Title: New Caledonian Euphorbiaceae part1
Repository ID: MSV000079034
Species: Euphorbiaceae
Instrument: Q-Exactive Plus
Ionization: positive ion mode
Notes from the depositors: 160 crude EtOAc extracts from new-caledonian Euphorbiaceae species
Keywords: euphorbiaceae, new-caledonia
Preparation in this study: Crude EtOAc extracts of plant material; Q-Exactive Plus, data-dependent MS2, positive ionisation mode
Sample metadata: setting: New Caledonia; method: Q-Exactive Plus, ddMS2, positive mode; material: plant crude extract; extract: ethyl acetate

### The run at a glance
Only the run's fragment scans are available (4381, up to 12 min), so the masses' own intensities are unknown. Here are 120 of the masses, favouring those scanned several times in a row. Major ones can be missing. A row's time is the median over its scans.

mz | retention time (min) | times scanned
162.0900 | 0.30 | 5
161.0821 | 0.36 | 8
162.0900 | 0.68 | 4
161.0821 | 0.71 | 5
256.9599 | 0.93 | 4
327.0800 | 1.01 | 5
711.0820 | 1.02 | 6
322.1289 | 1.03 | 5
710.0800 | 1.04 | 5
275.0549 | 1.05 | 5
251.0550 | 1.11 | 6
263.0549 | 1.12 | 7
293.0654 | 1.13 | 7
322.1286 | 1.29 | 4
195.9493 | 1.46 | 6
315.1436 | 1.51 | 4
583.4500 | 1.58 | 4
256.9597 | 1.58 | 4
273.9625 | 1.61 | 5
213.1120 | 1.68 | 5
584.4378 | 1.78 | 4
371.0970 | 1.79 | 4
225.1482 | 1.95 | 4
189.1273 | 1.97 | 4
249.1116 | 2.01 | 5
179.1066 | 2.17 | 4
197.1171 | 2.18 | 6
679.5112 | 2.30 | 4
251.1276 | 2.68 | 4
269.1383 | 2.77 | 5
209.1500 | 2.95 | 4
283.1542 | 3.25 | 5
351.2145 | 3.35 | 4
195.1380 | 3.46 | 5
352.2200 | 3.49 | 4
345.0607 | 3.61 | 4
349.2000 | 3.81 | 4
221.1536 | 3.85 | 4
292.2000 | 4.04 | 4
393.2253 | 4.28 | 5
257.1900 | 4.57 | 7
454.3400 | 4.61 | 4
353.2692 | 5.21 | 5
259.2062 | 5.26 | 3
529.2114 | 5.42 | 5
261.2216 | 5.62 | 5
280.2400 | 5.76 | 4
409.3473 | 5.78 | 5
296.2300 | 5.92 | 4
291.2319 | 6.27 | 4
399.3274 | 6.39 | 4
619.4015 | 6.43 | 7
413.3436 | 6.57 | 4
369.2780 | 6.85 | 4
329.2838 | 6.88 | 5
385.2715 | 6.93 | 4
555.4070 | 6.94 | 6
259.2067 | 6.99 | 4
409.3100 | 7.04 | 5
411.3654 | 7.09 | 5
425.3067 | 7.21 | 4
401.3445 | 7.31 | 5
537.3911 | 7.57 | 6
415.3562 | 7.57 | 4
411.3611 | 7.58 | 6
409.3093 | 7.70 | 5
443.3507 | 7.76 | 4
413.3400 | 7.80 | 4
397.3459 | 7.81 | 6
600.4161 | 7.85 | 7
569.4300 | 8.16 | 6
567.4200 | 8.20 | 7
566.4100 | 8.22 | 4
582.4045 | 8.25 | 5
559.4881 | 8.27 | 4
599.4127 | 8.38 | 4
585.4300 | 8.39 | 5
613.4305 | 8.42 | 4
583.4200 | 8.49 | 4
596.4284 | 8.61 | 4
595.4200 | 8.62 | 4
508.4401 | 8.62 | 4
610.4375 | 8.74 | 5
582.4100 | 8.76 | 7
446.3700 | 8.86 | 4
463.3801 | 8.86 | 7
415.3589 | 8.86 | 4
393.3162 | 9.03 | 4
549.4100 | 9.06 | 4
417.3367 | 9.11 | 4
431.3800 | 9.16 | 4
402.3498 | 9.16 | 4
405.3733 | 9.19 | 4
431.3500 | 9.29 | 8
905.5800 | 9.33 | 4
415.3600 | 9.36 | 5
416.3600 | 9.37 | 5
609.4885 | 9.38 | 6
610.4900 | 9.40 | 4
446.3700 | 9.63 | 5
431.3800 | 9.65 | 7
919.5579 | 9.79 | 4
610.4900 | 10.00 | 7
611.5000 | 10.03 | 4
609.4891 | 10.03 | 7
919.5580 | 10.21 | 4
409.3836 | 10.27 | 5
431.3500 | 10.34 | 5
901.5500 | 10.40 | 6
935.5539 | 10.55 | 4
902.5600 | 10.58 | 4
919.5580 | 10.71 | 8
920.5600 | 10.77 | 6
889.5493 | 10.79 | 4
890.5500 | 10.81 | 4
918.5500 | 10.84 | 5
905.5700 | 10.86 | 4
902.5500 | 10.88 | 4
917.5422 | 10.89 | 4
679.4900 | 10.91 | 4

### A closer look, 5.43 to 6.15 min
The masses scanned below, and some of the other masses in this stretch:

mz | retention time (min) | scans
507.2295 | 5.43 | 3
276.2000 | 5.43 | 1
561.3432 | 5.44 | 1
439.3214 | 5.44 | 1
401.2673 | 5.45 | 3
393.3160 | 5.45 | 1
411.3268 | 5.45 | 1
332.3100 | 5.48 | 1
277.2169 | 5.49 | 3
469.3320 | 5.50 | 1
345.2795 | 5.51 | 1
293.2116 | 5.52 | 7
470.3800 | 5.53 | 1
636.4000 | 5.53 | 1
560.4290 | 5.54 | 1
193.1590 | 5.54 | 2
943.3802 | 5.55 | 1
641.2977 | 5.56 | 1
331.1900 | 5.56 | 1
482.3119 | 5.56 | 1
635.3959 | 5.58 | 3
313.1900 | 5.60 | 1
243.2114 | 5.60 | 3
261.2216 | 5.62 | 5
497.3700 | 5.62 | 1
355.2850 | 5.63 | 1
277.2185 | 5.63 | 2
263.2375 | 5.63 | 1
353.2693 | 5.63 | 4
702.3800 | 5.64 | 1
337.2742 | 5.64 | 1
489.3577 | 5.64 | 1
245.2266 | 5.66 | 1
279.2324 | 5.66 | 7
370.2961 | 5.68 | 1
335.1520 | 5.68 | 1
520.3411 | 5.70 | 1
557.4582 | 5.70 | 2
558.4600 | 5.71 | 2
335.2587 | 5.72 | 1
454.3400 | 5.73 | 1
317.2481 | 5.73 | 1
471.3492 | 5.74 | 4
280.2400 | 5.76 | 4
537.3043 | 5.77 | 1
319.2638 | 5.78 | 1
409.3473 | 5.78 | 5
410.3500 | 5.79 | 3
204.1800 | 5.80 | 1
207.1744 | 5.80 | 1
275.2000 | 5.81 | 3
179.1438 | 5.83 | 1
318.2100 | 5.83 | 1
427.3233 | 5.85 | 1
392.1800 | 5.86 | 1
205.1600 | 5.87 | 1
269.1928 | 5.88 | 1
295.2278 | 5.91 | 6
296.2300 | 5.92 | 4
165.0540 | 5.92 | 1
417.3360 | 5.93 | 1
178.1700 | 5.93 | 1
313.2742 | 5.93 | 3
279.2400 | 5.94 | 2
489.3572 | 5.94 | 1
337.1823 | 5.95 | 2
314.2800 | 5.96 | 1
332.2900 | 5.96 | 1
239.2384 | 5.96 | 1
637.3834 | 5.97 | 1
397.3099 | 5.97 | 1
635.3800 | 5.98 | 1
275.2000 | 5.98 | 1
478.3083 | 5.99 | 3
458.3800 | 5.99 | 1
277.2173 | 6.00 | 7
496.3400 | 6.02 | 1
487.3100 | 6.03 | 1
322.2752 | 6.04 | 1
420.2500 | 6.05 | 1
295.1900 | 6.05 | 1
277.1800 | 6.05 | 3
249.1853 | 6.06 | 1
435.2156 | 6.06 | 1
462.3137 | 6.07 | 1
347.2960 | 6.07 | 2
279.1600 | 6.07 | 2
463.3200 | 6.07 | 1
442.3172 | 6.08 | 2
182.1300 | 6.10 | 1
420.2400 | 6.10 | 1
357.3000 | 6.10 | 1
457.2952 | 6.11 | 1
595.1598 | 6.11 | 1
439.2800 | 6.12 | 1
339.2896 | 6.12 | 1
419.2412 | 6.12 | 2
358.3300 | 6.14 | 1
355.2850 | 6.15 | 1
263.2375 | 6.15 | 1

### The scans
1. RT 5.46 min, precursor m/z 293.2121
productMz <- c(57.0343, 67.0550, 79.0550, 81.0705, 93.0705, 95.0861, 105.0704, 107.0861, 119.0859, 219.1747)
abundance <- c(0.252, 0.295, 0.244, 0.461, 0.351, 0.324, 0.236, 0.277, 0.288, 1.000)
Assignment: Formula only (level 4): ion C18H29O3+; adduct uncertain.

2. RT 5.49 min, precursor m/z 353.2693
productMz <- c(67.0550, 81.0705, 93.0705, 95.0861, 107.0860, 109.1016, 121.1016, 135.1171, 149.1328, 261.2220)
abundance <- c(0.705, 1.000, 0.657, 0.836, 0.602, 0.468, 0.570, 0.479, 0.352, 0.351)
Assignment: MG 18:3, C21H36O4, [M+H]+ (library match). Belongs to monoacylglycerol.

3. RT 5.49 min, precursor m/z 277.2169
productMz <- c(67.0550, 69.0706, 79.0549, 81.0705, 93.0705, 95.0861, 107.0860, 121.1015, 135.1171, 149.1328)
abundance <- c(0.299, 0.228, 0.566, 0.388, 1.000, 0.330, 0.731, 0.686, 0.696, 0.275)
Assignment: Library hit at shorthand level: FA 18:3;O | C18H30O3 | [M+H-H2O]+. (fatty acid)

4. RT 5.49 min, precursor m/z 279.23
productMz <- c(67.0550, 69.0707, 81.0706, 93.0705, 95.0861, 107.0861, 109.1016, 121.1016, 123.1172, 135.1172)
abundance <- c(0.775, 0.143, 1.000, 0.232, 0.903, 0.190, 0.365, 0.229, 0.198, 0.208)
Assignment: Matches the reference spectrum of FA 18:2;O: C18H32O3, ion [M+H-H2O]+.

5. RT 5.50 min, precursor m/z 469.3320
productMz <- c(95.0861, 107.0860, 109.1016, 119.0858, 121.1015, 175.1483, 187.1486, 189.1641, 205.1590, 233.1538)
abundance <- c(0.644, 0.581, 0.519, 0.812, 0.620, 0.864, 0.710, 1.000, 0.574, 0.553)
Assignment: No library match. No formula scored well. Fragments with one fitting formula: 95.0861 C7H11+.

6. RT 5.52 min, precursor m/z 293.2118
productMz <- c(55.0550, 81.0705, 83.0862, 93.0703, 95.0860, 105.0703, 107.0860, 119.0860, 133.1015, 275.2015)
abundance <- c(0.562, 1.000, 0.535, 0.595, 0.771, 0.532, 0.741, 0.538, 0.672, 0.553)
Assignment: FA 18:3;O2, C18H30O4, [M+H-H2O]+ (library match). Belongs to fatty acid.

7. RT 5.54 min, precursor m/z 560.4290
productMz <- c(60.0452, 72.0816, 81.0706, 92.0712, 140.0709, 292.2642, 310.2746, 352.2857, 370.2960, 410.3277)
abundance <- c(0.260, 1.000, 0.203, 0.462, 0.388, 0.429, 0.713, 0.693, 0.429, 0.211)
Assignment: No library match. No formula scored well. Fragments with one fitting formula: 92.0712 C3H10NO2+, 81.0706 C6H9+, 72.0816 C4H10N+, 60.0452 C2H6NO+.

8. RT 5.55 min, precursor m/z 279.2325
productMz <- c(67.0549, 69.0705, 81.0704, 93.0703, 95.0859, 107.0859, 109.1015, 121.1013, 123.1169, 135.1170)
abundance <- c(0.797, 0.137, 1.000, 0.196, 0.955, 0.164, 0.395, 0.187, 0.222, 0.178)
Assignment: [M+H-H2O]+ of FA 18:2;O, C18H32O3; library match, given at the level the spectrum supports.

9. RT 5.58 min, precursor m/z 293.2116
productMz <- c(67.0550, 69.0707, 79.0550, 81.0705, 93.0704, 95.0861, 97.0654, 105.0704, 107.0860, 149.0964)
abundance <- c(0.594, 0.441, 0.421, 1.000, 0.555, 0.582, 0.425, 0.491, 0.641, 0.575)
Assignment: FA 18:3;O2, C18H30O4, [M+H-H2O]+ (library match). Belongs to fatty acid.

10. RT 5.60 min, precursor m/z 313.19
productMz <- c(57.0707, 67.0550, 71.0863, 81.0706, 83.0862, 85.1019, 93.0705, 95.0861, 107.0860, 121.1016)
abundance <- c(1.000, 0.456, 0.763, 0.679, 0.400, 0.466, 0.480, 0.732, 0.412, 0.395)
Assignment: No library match. No formula scored well. Fragments with one fitting formula: 95.0861 C7H11+, 93.0705 C7H9+, 81.0706 C6H9+, 71.0863 C5H11+, 57.0707 C4H9+.

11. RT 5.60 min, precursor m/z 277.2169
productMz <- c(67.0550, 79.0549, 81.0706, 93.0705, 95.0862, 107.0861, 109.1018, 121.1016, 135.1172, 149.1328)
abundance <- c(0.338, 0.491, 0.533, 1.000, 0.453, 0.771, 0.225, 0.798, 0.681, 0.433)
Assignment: FA 18:3;O, C18H30O3, [M+H-H2O]+ (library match). Belongs to fatty acid.

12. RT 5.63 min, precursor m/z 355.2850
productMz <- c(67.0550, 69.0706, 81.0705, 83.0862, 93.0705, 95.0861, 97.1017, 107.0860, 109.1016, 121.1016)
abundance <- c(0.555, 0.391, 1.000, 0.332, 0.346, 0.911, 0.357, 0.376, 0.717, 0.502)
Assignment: C21H38O4, [M+H]+: MG 18:2 or an isomer (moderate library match). Class: monoacylglycerol.

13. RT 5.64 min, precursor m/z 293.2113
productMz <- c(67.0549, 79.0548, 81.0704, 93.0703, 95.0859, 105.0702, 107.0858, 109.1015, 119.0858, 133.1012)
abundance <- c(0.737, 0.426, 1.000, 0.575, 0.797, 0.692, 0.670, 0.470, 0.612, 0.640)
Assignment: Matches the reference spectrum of FA 18:3;O2: C18H30O4, ion [M+H-H2O]+.

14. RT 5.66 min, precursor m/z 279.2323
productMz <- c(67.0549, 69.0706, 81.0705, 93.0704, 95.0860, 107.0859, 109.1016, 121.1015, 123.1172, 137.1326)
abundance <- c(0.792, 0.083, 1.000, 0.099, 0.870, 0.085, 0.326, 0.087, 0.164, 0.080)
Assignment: C18H30O2, seen as [M+H]+: FA 18:3.

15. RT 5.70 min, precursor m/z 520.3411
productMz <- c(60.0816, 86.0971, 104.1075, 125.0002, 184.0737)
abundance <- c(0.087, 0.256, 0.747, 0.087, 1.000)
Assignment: Lipid: LPC 18:2 (C26H50NO7P, [M+H]+).

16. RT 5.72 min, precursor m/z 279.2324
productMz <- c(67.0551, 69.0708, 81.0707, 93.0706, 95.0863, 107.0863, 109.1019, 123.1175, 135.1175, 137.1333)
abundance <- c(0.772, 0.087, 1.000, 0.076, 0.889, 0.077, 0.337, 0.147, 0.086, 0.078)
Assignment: FA 18:3, C18H30O2, [M+H]+ (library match).

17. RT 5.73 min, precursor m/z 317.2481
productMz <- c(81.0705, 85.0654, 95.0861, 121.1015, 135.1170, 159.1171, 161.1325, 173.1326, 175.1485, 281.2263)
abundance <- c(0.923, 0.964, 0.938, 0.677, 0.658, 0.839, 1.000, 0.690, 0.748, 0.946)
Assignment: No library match. No formula scored well. Fragments with one fitting formula: 95.0861 C7H11+, 81.0705 C6H9+.

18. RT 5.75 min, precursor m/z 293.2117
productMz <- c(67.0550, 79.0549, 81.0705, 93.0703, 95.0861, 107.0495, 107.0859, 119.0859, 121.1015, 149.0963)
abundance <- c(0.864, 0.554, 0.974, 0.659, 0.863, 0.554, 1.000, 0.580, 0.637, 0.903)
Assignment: FA 18:3;O2, C18H30O4, [M+H-H2O]+ (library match). Belongs to fatty acid.

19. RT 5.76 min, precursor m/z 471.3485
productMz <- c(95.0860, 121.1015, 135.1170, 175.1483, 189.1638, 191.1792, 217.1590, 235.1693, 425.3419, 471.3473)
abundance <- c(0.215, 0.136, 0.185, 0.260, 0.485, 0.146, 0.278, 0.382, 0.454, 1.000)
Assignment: C30H46O4, [M+H]+: enoxolone or an isomer (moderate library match). CC1(C(=O)O)CCC2(C)CCC3(C)C(=CC(=O)C4C5(C)CCC(O)C(C)(C)C5CCC43C)C2C1 The isomer CC1(C(=O)O)CCC2(C)CCC3(C)C(=C2C1)CC(=O)C1C2(C)CCC(O)C(C)(C)C2CCC13C fits about as well.

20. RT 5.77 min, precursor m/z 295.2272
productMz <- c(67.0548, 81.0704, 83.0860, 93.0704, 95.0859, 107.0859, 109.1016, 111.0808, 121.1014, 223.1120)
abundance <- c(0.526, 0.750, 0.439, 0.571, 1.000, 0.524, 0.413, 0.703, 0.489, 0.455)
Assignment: [M+H]+ of FA 18:3;O, C18H30O3; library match, given at the level the spectrum supports. Class: fatty acid.

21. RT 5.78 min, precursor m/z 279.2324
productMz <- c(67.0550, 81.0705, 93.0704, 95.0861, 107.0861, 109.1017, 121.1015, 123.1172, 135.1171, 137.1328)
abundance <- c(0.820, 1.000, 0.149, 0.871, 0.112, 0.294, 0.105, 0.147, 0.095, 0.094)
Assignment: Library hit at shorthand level: FA 18:3 | C18H30O2 | [M+H]+.

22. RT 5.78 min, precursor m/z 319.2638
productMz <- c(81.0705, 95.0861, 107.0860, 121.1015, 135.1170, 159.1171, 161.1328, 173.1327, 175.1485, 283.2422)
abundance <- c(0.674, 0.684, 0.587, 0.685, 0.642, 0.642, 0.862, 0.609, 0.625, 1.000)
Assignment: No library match. No formula scored well. Fragments with one fitting formula: 107.0860 C8H11+, 95.0861 C7H11+, 81.0705 C6H9+.

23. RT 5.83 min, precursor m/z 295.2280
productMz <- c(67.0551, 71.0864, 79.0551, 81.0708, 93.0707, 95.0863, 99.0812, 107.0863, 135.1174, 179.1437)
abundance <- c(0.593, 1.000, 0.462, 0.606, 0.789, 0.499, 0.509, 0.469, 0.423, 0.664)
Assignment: Lipid FA 18:3;O (C18H30O3, [M+H]+), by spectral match.

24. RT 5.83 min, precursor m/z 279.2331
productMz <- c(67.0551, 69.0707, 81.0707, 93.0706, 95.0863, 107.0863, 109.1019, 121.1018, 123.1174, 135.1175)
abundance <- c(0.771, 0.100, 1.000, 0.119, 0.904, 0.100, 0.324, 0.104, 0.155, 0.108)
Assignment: FA 18:3, C18H30O2, [M+H]+ (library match). The chain is known only by its carbons and double bonds.

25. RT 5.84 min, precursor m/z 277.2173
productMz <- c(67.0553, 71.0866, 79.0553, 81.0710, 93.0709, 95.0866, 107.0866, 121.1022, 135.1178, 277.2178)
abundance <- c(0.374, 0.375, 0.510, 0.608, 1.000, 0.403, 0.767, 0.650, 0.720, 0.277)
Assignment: FA 18:3;O, C18H30O3, [M+H-H2O]+ (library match).

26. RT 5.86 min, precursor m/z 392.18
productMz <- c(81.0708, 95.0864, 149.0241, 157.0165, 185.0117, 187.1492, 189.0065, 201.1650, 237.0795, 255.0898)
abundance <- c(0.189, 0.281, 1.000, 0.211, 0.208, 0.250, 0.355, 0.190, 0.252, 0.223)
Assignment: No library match. No formula scored well. Fragments with one fitting formula: 95.0864 C7H11+, 81.0708 C6H9+.

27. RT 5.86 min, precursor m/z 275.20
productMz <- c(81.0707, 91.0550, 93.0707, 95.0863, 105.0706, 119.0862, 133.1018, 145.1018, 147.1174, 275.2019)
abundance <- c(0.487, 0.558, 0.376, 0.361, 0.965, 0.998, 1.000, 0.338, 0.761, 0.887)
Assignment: C18H28O3, seen as [M+H-H2O]+: FA 18:4;O. Class: fatty acid.

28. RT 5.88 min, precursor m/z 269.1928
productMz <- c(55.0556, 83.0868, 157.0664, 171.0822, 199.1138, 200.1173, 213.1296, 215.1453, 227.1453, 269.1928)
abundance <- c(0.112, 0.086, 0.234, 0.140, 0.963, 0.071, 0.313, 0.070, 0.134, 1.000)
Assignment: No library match. No formula scored well. Fragments with one fitting formula: 83.0868 C6H11+, 55.0556 C4H7+.

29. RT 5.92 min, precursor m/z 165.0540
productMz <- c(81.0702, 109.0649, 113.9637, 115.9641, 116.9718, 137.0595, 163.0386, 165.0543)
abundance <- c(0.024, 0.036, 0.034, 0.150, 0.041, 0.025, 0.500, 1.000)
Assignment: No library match. No formula scored well.

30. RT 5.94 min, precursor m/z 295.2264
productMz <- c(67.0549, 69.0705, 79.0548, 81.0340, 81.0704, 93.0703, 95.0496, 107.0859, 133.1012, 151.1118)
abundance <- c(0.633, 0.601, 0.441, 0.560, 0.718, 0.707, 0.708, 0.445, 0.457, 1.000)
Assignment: Lipid FA 18:3;O (C18H30O3, [M+H]+), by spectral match. The places of the oxygens and of any double bond are not determined.

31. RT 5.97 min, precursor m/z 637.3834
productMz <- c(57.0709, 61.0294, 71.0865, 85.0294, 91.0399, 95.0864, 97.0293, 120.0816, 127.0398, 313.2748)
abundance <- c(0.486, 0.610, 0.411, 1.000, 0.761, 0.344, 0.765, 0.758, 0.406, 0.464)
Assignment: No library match. No formula scored well. Fragments with one fitting formula: 120.0816 C8H10N+, 85.0294 C4H5O2+, 71.0865 C5H11+, 61.0294 C2H5O2+, 57.0709 C4H9+. Commonly read as 120.0816 (phenylalanine immonium), though other structures fit.

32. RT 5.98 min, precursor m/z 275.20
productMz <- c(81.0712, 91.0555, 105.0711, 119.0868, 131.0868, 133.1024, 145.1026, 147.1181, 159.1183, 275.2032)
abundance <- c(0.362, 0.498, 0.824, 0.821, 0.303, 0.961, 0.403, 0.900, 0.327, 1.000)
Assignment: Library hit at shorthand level: FA 18:4;O | C18H28O3 | [M+H-H2O]+. Only the carbons, unsaturation and extra oxygens of the chain are known.

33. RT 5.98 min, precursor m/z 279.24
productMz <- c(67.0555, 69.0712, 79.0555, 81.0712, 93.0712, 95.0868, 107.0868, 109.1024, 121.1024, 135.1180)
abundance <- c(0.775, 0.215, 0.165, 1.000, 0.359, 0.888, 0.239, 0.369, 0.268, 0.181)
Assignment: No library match. No formula scored well. Fragments with one fitting formula: 79.0555 C6H7+, 69.0712 C5H9+, 67.0555 C5H7+.

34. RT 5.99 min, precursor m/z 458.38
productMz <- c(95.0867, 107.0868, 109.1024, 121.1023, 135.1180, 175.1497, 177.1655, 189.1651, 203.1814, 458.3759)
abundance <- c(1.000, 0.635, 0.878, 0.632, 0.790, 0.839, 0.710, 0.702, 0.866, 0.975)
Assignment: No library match. No formula scored well. Fragments with one fitting formula: 109.1024 C8H13+, 107.0868 C8H11+, 95.0867 C7H11+.

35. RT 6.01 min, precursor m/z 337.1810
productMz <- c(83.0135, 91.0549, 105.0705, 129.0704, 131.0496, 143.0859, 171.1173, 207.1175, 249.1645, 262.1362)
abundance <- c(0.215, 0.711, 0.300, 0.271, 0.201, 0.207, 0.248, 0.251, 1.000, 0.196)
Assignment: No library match. No formula scored well. Fragments with one fitting formula: 129.0704 C10H9+, 105.0705 C8H9+, 91.0549 C7H7+, 83.0135 C4H3O2+. Commonly read as 91.0549 (benzyl or tropylium), though other structures fit.

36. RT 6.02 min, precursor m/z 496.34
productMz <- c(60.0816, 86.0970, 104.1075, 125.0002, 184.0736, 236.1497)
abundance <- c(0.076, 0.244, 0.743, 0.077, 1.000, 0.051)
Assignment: lysophosphatidylcholine; LPC 16:0; C24H50NO7P; [M+H]+.

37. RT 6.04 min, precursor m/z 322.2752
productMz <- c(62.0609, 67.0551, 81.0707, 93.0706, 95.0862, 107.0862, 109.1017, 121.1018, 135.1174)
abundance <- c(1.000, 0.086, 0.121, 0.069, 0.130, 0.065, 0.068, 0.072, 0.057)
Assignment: NAE 18:3, C20H35NO2, [M+H]+ (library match).

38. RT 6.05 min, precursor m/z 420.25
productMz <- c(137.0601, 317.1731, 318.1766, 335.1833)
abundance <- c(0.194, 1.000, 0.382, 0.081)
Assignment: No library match. No formula scored well.

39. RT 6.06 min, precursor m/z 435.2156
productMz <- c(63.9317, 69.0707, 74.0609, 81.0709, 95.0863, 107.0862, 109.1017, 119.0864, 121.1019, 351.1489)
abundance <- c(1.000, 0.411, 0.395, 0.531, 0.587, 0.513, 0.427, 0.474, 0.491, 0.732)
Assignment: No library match. No formula scored well. Fragments with one fitting formula: 119.0864 C9H11+, 109.1017 C8H13+, 107.0862 C8H11+, 95.0863 C7H11+, 81.0709 C6H9+.

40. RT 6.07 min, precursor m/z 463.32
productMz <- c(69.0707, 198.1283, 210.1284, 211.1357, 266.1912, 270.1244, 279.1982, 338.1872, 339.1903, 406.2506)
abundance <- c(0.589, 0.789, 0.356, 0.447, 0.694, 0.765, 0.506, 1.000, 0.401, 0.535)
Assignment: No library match. No formula scored well. Fragments with one fitting formula: 69.0707 C5H9+.

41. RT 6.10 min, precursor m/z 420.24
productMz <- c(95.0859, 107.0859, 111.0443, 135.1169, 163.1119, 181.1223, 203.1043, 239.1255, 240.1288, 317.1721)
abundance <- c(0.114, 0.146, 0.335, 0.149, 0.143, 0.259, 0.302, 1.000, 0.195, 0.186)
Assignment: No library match. No formula scored well.

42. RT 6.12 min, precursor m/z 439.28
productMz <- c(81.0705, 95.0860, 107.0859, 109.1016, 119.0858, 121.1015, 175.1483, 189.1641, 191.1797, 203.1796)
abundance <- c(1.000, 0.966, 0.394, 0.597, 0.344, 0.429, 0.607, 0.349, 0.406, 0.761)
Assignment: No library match. No formula scored well. Fragments with one fitting formula: 95.0860 C7H11+, 81.0705 C6H9+.

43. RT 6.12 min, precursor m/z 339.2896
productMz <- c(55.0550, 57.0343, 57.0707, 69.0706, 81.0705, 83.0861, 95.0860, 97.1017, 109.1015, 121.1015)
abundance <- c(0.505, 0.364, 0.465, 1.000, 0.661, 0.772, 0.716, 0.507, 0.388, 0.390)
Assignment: [M+H-H2O]+ of MG 18:1, C21H40O4; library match, given at the level the spectrum supports. The chain is known only by its carbons and double bonds.

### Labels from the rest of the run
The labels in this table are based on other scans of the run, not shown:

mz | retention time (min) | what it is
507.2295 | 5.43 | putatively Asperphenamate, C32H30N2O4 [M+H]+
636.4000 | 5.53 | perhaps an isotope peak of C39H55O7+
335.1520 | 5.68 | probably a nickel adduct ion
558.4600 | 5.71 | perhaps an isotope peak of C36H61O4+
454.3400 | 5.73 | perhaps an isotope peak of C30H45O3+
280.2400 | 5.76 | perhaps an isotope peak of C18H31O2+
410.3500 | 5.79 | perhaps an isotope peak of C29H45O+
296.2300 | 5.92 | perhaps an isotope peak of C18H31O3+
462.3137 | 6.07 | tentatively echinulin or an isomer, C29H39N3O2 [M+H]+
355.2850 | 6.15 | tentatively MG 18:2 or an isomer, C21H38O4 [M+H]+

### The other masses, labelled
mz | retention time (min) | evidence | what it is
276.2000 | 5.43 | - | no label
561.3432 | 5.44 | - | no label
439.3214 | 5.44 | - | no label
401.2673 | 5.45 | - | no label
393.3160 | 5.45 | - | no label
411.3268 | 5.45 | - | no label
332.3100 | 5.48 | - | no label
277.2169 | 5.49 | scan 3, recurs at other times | putatively FA 18:3;O, C18H30O3 [M+H-H2O]+ (perhaps background, or a peak's tail)
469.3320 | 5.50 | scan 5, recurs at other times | no label (perhaps background, or a peak's tail)
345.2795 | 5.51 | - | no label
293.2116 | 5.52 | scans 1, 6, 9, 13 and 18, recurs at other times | putatively FA 18:3;O2, C18H30O4 [M+H-H2O]+ (perhaps background, or a peak's tail)
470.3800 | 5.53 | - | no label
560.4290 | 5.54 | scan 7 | no label
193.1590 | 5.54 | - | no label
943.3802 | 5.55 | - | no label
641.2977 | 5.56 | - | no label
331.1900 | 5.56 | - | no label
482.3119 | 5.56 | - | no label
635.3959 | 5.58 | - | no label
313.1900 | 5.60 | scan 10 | no label
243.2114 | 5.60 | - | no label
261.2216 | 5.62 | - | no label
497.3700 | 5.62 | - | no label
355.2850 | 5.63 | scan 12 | tentatively MG 18:2 or an isomer, C21H38O4 [M+H]+
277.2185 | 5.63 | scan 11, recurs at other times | putatively FA 18:3;O, C18H30O3 [M+H-H2O]+ (perhaps background, or a peak's tail)
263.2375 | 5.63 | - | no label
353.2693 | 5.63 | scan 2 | putatively MG 18:3, C21H36O4 [M+H]+
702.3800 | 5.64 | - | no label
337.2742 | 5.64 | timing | probably [M+H-H2O]+ of the molecule that gives 355.2850 (tentatively MG 18:2 or an isomer)
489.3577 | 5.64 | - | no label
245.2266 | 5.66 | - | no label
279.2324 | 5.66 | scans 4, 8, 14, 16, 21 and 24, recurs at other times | putatively FA 18:2;O, C18H32O3 [M+H-H2O]+ (perhaps background, or a peak's tail)
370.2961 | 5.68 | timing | probably [M+NH4]+ of the molecule that gives 353.2693 (putatively MG 18:3)
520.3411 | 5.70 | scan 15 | LPC 18:2, C26H50NO7P [M+H]+
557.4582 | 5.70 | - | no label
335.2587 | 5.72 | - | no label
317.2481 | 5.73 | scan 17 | no label
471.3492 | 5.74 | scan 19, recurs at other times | tentatively enoxolone or an isomer, C30H46O4 [M+H]+ (perhaps background, or a peak's tail)
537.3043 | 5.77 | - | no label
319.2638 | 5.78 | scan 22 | no label
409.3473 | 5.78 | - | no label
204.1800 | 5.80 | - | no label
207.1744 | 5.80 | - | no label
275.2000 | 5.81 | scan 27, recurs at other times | putatively FA 18:4;O, C18H28O3 [M+H-H2O]+ (perhaps background, or a peak's tail)
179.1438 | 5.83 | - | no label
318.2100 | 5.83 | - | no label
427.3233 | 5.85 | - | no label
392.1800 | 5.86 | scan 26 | no label
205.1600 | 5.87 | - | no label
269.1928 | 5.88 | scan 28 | no label
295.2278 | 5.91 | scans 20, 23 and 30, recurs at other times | putatively FA 18:3;O, C18H30O3 [M+H]+ (perhaps background, or a peak's tail)
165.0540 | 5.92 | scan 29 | no label
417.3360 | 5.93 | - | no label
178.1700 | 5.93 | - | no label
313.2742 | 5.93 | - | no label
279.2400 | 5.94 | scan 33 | no label
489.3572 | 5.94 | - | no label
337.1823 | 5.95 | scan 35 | no label
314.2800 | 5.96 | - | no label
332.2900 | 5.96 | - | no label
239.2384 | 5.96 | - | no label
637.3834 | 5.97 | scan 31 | no label
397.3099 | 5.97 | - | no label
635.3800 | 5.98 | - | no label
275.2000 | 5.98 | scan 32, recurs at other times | putatively FA 18:4;O, C18H28O3 [M+H-H2O]+ (perhaps background, or a peak's tail)
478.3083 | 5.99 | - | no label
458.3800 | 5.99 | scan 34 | no label
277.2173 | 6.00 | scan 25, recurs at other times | putatively FA 18:3;O, C18H30O3 [M+H-H2O]+ (perhaps background, or a peak's tail)
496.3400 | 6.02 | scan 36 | LPC 16:0, C24H50NO7P [M+H]+
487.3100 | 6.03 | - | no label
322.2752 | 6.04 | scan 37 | putatively NAE 18:3, C20H35NO2 [M+H]+
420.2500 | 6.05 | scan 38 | no label
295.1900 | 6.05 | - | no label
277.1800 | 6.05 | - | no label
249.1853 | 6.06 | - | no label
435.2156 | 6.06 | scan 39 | no label
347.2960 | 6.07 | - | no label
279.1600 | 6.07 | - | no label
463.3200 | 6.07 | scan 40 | no label
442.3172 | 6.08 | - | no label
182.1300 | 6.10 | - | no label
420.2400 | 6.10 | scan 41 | no label
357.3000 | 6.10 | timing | probably [M+H]+ of the molecule that gives 339.2896 (putatively MG 18:1)
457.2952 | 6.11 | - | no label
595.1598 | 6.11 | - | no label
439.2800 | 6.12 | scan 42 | no label
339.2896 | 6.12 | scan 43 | putatively MG 18:1, C21H40O4 [M+H-H2O]+
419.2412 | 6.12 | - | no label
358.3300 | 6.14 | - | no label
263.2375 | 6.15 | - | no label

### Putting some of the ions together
- At 5.63 min, 2 masses probably come from one molecule, tentatively MG 18:2 or an isomer (C21H38O4): 355.2850 [M+H]+ and 337.2742 [M+H-H2O]+.
- At 5.63 min, 2 masses probably come from one molecule, putatively MG 18:3 (C21H36O4): 353.2693 [M+H]+ and 370.2961 [M+NH4]+.
- At 6.12 min, 2 masses probably come from one molecule, putatively MG 18:1 (C21H40O4): 339.2896 [M+H-H2O]+ and 357.3000 [M+H]+.